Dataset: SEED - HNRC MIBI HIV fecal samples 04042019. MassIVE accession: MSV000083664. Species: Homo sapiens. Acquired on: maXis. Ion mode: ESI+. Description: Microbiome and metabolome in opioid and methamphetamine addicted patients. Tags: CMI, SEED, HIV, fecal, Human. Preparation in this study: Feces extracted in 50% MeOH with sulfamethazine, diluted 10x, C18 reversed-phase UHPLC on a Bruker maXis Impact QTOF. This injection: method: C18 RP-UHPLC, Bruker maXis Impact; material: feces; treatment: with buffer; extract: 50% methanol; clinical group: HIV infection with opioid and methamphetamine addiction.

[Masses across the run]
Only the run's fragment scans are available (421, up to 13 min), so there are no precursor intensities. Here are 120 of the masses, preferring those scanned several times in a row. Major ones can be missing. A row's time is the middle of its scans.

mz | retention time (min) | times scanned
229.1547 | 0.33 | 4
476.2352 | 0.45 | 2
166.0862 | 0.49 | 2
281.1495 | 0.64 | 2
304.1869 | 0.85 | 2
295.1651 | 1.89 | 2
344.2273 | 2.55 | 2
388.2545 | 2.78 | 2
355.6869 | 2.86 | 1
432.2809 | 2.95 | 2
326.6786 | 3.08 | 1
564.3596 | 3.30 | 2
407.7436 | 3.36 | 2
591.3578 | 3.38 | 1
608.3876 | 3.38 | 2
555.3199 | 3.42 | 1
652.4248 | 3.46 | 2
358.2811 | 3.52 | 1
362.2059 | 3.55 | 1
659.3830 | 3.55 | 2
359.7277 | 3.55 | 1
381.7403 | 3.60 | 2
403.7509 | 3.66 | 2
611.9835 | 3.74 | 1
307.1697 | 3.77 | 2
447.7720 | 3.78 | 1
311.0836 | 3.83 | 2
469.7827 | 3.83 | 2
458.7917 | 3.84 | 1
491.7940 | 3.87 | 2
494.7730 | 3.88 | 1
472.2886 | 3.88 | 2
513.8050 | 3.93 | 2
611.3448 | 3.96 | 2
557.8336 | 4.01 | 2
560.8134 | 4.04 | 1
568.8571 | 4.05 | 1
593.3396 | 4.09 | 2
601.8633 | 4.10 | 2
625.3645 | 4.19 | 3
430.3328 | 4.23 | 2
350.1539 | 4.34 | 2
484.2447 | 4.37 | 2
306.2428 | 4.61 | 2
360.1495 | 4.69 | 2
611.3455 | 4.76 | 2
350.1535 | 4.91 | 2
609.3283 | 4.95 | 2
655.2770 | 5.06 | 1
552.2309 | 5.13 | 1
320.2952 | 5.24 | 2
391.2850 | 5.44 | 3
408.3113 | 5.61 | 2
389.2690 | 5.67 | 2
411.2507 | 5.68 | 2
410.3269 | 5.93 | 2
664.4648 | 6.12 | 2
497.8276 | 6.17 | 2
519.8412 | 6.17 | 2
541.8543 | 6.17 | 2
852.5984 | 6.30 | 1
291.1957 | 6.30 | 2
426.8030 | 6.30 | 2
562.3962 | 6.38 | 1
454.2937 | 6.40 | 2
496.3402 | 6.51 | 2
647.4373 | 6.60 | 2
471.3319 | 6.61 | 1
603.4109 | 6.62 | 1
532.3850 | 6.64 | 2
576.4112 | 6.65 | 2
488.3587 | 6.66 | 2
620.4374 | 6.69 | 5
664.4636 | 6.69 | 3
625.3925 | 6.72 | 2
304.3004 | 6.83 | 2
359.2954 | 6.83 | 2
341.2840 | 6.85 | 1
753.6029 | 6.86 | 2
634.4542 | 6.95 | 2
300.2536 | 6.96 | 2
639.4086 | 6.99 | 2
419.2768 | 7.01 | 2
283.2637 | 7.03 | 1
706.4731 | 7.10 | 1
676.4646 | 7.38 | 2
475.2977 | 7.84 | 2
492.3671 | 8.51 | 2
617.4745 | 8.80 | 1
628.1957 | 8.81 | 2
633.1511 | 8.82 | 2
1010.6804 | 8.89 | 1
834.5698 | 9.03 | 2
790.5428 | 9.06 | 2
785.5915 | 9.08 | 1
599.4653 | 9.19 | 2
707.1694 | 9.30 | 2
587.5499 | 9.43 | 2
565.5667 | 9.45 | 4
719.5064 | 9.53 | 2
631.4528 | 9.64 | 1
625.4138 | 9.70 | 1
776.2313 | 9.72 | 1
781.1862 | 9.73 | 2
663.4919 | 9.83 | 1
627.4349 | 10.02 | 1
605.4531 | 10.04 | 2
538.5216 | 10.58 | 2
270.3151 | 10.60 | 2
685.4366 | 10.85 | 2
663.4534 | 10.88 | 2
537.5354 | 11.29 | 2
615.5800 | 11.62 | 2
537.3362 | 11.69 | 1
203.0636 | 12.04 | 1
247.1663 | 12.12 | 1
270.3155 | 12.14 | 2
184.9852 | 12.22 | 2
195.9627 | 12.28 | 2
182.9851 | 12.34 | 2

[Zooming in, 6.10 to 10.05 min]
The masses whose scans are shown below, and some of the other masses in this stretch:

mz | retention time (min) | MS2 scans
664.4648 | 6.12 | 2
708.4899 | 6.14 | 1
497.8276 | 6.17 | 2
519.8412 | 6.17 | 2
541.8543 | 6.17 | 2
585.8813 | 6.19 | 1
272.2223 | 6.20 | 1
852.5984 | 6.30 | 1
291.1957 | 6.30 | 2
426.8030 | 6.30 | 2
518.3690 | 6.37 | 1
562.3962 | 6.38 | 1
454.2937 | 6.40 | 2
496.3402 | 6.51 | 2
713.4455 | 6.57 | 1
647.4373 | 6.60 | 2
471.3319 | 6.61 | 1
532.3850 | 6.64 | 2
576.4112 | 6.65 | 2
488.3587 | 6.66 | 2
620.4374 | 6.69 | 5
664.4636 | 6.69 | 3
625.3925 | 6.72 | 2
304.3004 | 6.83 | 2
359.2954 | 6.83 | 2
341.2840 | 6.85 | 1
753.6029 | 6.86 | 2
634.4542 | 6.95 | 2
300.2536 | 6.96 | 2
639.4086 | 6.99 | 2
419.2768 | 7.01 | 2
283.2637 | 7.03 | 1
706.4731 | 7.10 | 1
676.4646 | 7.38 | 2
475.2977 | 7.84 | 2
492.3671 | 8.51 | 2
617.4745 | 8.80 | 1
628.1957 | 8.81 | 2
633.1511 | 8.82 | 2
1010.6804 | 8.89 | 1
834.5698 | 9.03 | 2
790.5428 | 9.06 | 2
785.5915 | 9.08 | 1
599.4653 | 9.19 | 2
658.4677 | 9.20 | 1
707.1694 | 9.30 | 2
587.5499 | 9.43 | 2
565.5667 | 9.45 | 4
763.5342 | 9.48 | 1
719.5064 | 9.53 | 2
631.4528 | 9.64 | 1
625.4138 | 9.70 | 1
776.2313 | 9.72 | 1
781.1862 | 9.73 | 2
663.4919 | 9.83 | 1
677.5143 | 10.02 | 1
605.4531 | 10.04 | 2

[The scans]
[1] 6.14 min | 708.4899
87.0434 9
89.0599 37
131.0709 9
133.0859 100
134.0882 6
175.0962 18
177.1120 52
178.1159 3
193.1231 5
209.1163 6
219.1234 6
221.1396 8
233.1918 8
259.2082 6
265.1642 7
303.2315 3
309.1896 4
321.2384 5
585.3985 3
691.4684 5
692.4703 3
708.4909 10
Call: Assigned ions: 177.1120 C8H17O4+, 175.0962 C8H15O4+, 133.0859 C6H13O3+, 131.0709 C6H11O3+, 89.0599 C4H9O2+, 87.0434 C4H7O2+. Likely formula C36H66O12 ([M+NH4]+, ion C36H70NO12+).
Structure candidates for C36H66O12 [M+NH4]+, most likely first: Octoxynol-11, CC(C)(C)CC(C)(C)c1ccc(OCCOCCOCCOCCOCCOCCOCCOCCOCCOCCOCCO)cc1 (39%); CCCCCCCCc1ccc(OCCOCCOCCOCCOCCOCCOCCOCCOCCOCCOCCO)cc1 (5%); not listed (56%)

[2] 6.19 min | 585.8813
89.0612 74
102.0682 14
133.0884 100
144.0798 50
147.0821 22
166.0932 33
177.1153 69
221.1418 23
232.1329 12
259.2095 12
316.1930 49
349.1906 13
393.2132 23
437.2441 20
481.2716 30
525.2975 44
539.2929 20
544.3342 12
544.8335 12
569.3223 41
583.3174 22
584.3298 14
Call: Unassigned.

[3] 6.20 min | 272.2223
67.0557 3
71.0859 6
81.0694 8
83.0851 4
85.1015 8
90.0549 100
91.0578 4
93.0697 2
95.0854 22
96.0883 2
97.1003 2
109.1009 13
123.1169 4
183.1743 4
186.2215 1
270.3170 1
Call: Fragments: 109.1009 C8H13+, 95.0854 C7H11+, 90.0549 C3H8NO2+, 85.1015 C6H13+, 83.0851 C6H11+, 81.0694 C6H9+. C15H29NO3, [M+H]+, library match (level 2). SMILES CCCCCCCCCCCC(=O)NC(C)C(=O)O Alternative with the same formula: N-Dodecanoyl-N-methylglycine.

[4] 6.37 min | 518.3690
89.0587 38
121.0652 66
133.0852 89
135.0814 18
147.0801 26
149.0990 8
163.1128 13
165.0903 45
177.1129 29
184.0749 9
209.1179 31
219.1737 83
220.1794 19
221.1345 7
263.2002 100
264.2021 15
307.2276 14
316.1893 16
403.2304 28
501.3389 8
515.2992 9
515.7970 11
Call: Likely formula C27H48O8 ([M+NH4]+, ion C27H52NO8+). Likely class: Benzene and substituted derivatives.

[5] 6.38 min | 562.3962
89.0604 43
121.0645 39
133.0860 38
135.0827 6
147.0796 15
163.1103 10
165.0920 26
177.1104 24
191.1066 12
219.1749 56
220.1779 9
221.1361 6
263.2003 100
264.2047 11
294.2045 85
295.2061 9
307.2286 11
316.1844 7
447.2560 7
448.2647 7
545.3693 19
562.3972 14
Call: Likely formula C29H52O9 ([M+NH4]+, ion C29H56NO9+). Likely class: Benzene and substituted derivatives.

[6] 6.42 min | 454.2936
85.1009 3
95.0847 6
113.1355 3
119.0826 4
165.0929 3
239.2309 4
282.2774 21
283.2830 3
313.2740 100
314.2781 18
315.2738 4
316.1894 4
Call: Fragments: 313.2740 C19H37O3+, 95.0847 C7H11+. Fragments are those of a lysophosphatidylethanolamine. Mass fits LPE 16:0, C21H44NO7P, as [M+H]+. Branching and the place of the chain on the backbone are not determined.

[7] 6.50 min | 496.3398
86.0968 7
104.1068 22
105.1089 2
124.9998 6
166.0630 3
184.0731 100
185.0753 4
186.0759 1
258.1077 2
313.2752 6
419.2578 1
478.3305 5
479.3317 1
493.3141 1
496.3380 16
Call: Fragments are those of a lysophosphatidylcholine. Mass fits LPC 16:0, C24H50NO7P, as [M+H]+.

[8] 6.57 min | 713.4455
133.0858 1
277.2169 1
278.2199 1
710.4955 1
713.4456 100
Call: Likely formula C36H66O12 ([M+Na]+, ion C36H66NaO12+). This ion alone may not settle the call.

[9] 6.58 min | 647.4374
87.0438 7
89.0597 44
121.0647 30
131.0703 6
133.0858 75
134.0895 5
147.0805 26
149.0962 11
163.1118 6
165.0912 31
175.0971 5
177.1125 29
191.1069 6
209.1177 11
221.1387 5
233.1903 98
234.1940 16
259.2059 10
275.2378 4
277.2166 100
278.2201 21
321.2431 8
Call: Likely formula C34H62O11 ([M+H]+, ion C34H63O11+).
Structure candidates for C34H62O11 [M+H]+, most likely first: Oxtoxynol-10, CC(C)(C)CC(C)(C)c1ccc(OCCOCCOCCOCCOCCOCCOCCOCCOCCOCCO)cc1 (45%); CCCCCCCCc1ccc(OCCOCCOCCOCCOCCOCCOCCOCCOCCOCCO)cc1 (10%); CC(C)(C)CC(C)(C)c1ccccc1OCCOCCOCCOCCOCCOCCOCCOCCOCCOCCO (4%); not listed (41%)

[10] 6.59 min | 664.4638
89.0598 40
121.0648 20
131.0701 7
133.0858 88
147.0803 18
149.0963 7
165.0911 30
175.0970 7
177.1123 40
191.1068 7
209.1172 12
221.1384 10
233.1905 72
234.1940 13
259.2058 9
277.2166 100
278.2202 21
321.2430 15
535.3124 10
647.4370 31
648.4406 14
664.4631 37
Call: Likely formula C34H62O11 ([M+NH4]+, ion C34H66NO11+).
Structure candidates for C34H62O11 [M+NH4]+, most likely first: Oxtoxynol-10, CC(C)(C)CC(C)(C)c1ccc(OCCOCCOCCOCCOCCOCCOCCOCCOCCOCCO)cc1 (47%); CCCCCCCCc1ccc(OCCOCCOCCOCCOCCOCCOCCOCCOCCOCCO)cc1 (9%); CCCCCC(C)(C)c1ccc(OCCOCCOCCOCCOCCOCCOCCOCCOCCOCCO)cc1 (3%); not listed (41%)

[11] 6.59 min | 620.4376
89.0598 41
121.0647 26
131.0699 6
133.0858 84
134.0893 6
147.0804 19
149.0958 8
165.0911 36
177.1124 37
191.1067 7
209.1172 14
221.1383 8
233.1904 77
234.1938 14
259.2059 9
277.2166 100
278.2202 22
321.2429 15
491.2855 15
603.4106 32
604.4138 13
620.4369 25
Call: Likely formula C32H58O10 ([M+NH4]+, ion C32H62NO10+). Likely class: Benzene and substituted derivatives.
Structure candidates for C32H58O10 [M+NH4]+, most likely first: Igepal CA, CC(C)(C)CC(C)(C)c1ccc(OCCOCCOCCOCCOCCOCCOCCOCCOCCO)cc1 (44%); CCCCCCCCc1ccc(OCCOCCOCCOCCOCCOCCOCCOCCOCCO)cc1 (14%); not listed (42%)

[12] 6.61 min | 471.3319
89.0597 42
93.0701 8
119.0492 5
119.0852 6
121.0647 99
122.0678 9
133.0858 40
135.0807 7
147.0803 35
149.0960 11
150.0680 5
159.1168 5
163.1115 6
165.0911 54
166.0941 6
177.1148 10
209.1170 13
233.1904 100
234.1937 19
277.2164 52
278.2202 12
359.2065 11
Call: [M+H]+ of C26H46O7; best candidate, uncertain: CC(C)(C)CC(C)(C)c1ccc(OCCOCCOCCOCCOCCOCCO)cc1. Likely class: Benzene and substituted derivatives.
Structure candidates for C26H46O7 [M+H]+, most likely first: CC(C)(C)CC(C)(C)c1ccc(OCCOCCOCCOCCOCCOCCO)cc1 (64%); not listed (36%)

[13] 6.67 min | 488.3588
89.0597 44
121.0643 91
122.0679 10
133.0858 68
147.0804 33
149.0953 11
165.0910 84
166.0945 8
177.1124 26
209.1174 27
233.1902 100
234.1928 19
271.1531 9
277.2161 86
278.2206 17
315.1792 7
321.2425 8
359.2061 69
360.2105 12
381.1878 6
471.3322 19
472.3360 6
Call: Appears at about the same time as scan 12, and the two masses fit one molecule, C26H46O7, as [M+H]+ there and [M+NH4]+ here. So this ion is probably C26H50NO7+.

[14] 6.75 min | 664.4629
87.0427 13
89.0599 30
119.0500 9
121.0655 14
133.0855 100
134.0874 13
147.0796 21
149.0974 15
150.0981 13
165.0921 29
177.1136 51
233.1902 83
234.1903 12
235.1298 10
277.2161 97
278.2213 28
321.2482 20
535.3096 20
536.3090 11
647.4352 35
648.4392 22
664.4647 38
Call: Likely formula C34H62O11 ([M+NH4]+, ion C34H66NO11+).
Structure candidates for C34H62O11 [M+NH4]+, most likely first: Oxtoxynol-10, CC(C)(C)CC(C)(C)c1ccc(OCCOCCOCCOCCOCCOCCOCCOCCOCCOCCO)cc1 (47%); CCCCCCCCc1ccc(OCCOCCOCCOCCOCCOCCOCCOCCOCCOCCO)cc1 (9%); CCCCCC(C)(C)c1ccc(OCCOCCOCCOCCOCCOCCOCCOCCOCCOCCO)cc1 (3%); not listed (41%)

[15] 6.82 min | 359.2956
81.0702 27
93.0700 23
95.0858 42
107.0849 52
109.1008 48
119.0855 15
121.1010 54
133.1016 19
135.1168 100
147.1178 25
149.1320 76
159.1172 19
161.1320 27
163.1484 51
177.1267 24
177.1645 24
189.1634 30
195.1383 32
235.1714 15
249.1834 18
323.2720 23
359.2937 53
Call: Composition C24H39O2+; not identified further. Likely class: Steroids and steroid derivatives.

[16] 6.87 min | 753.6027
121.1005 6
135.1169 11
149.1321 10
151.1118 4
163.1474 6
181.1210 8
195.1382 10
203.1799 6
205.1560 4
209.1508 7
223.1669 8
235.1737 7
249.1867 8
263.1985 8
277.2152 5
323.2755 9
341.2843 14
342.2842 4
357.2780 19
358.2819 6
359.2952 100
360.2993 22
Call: Composition C48H81O6+; not identified further. Likely class: Steroids and steroid derivatives.

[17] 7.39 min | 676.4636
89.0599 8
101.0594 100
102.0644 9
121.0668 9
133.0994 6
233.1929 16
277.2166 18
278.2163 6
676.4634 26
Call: Likely formula C35H62O11 ([M+NH4]+, ion C35H66NO11+). Likely class: Benzene and substituted derivatives.
Structure candidates for C35H62O11 [M+NH4]+, most likely first: CCC(=O)OCCOCCOCCOCCOCCOCCOCCOCCOCCOc1ccc(C(C)(C)CC(C)(C)C)cc1 (in silico) (11%); not listed (89%)

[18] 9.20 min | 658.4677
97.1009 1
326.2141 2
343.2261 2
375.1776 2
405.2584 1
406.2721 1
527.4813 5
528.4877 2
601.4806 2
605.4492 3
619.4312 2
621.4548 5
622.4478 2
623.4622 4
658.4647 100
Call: Assigned ions: 622.4478 C39H60NO5+, 527.4813 C36H63O2+, 343.2261 C22H31O3+. Best ion formula, uncertain: C39H64NO7+.

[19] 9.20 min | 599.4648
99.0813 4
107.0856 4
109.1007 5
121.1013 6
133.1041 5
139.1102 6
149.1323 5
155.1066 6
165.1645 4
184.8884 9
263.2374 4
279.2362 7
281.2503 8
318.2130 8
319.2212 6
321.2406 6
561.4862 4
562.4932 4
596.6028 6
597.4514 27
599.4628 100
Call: Best ion formula, uncertain: C36H64NaO5+. This ion alone may not settle the call.

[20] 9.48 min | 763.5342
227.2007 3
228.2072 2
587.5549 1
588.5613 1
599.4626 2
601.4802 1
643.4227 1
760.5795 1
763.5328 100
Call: Precursor loses C6H10O5 to 601.4802. Best ion formula, uncertain: C42H76NaO10+. This ion alone may not settle the call.

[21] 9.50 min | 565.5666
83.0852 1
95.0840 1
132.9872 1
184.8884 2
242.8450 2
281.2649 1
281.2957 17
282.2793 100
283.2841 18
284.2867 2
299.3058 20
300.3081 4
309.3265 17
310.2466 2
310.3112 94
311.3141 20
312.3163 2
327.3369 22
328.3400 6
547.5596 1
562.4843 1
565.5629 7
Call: Likely N-[2-(hexadecanoylamino)ethyl]octadecanamide, CCCCCCCCCCCCCCCCCC(=O)NCCNC(=O)CCCCCCCCCCCCCCC or a close isomer (C36H72N2O2, [M+H]+). Likely class: Fatty Acyls.

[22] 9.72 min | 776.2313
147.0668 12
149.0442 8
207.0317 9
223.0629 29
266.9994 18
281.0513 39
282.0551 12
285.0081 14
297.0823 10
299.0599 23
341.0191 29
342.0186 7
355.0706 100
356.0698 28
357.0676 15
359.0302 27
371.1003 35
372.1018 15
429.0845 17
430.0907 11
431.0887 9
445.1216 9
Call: Fragments with one fitting formula: 149.0442 C5H9O5+, 147.0668 C7H7N4+.

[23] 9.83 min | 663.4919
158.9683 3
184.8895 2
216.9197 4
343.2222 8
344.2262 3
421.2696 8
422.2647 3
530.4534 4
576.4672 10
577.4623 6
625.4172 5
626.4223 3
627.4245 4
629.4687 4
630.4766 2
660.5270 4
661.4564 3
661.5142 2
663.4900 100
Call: Composition C36H68N2NaO7+; not identified further. A better scan would help confirm this.

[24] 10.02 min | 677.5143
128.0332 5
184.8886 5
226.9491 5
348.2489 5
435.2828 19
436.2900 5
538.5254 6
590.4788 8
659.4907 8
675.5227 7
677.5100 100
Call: Best ion formula, uncertain: C44H69O5+. This ion alone may not settle the call.

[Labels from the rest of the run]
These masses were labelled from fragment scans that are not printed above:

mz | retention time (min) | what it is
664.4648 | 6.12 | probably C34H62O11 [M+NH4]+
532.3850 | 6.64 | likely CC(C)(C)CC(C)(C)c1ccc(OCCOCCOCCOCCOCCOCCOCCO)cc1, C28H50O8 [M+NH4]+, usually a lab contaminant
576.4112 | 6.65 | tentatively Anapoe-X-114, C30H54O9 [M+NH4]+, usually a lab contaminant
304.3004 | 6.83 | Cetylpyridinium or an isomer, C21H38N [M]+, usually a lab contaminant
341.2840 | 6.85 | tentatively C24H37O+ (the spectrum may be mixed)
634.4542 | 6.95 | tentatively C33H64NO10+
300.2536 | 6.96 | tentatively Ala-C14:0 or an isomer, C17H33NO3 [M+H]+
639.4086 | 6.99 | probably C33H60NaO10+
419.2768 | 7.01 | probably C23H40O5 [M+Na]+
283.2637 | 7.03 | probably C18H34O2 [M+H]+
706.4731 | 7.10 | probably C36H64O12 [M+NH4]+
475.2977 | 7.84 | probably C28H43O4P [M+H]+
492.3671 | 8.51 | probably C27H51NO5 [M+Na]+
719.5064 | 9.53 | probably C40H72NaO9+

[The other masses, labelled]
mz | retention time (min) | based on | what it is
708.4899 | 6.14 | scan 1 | probably C36H66O12 [M+NH4]+
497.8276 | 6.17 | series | probably a PEG-type polymer or detergent, one of a series 44.026 Da apart in neutral mass
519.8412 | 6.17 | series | probably a PEG-type polymer or detergent, one of a series 44.026 Da apart in neutral mass
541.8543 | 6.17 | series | probably a PEG-type polymer or detergent, one of a series 44.026 Da apart in neutral mass
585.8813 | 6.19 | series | probably a PEG-type polymer or detergent, one of a series 44.026 Da apart in neutral mass
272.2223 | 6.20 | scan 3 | putatively CCCCCCCCCCCC(=O)NC(C)C(=O)O or an isomer, C15H29NO3 [M+H]+
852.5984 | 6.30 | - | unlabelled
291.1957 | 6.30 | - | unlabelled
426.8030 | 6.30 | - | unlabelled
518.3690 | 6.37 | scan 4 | probably C27H48O8 [M+NH4]+
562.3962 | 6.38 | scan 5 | probably C29H52O9 [M+NH4]+
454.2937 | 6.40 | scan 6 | LPE 16:0, C21H44NO7P [M+H]+
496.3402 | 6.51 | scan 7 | LPC 16:0, C24H50NO7P [M+H]+
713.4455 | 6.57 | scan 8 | probably C36H66O12 [M+Na]+
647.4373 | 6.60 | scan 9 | probably C34H62O11 [M+H]+, in a PEG-type series, so probably a contaminant
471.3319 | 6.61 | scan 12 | tentatively CC(C)(C)CC(C)(C)c1ccc(OCCOCCOCCOCCOCCOCCO)cc1, C26H46O7 [M+H]+, usually a lab contaminant
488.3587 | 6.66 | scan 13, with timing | probably [M+NH4]+ of the molecule that gives 471.3319 (C26H46O7), usually a lab contaminant
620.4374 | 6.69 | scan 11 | probably C32H58O10 [M+NH4]+, in a PEG-type series, so probably a contaminant
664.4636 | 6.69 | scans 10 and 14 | probably C34H62O11 [M+NH4]+, in a PEG-type series, so probably a contaminant
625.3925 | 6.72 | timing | probably [M+Na]+ of the molecule that gives 620.4374 (C32H58O10), in a PEG-type series, so probably a contaminant
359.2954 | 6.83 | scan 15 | C24H39O2+
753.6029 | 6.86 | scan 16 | C48H81O6+
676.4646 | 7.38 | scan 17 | probably C35H62O11 [M+NH4]+
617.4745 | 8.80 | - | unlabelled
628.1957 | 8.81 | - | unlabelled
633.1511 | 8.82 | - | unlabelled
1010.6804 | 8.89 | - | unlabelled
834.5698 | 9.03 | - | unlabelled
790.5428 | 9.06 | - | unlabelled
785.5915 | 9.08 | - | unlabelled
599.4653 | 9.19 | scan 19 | tentatively C36H64NaO5+
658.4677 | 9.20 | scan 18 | tentatively C39H64NO7+
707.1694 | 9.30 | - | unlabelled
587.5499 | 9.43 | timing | probably [M+Na]+ of the molecule that gives 565.5667 (likely N-[2-(hexadecanoylamino)ethyl]octadecanamide or an isomer), usually a lab contaminant
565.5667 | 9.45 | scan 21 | likely N-[2-(hexadecanoylamino)ethyl]octadecanamide or an isomer, C36H72N2O2 [M+H]+, usually a lab contaminant
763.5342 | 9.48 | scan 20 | tentatively C42H76NaO10+
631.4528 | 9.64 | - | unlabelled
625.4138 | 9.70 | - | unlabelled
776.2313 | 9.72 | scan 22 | unlabelled
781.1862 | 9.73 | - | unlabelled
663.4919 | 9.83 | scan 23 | probably C36H68N2NaO7+
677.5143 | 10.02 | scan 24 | tentatively C44H69O5+
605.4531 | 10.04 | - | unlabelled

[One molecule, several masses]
- At 6.61 min, 2 masses probably come from one molecule, tentatively CC(C)(C)CC(C)(C)c1ccc(OCCOCCOCCOCCOCCOCCO)cc1 (C26H46O7), usually a lab contaminant: 471.3319 [M+H]+ and 488.3587 [M+NH4]+.
- At 6.69 min, 2 masses probably come from one molecule, C32H58O10, in a PEG-type series, so probably a contaminant: 620.4374 [M+NH4]+ and 625.3925 [M+Na]+.
- At 9.45 min, 2 masses probably come from one molecule, likely N-[2-(hexadecanoylamino)ethyl]octadecanamide or an isomer (C36H72N2O2), usually a lab contaminant: 565.5667 [M+H]+ and 587.5499 [M+Na]+.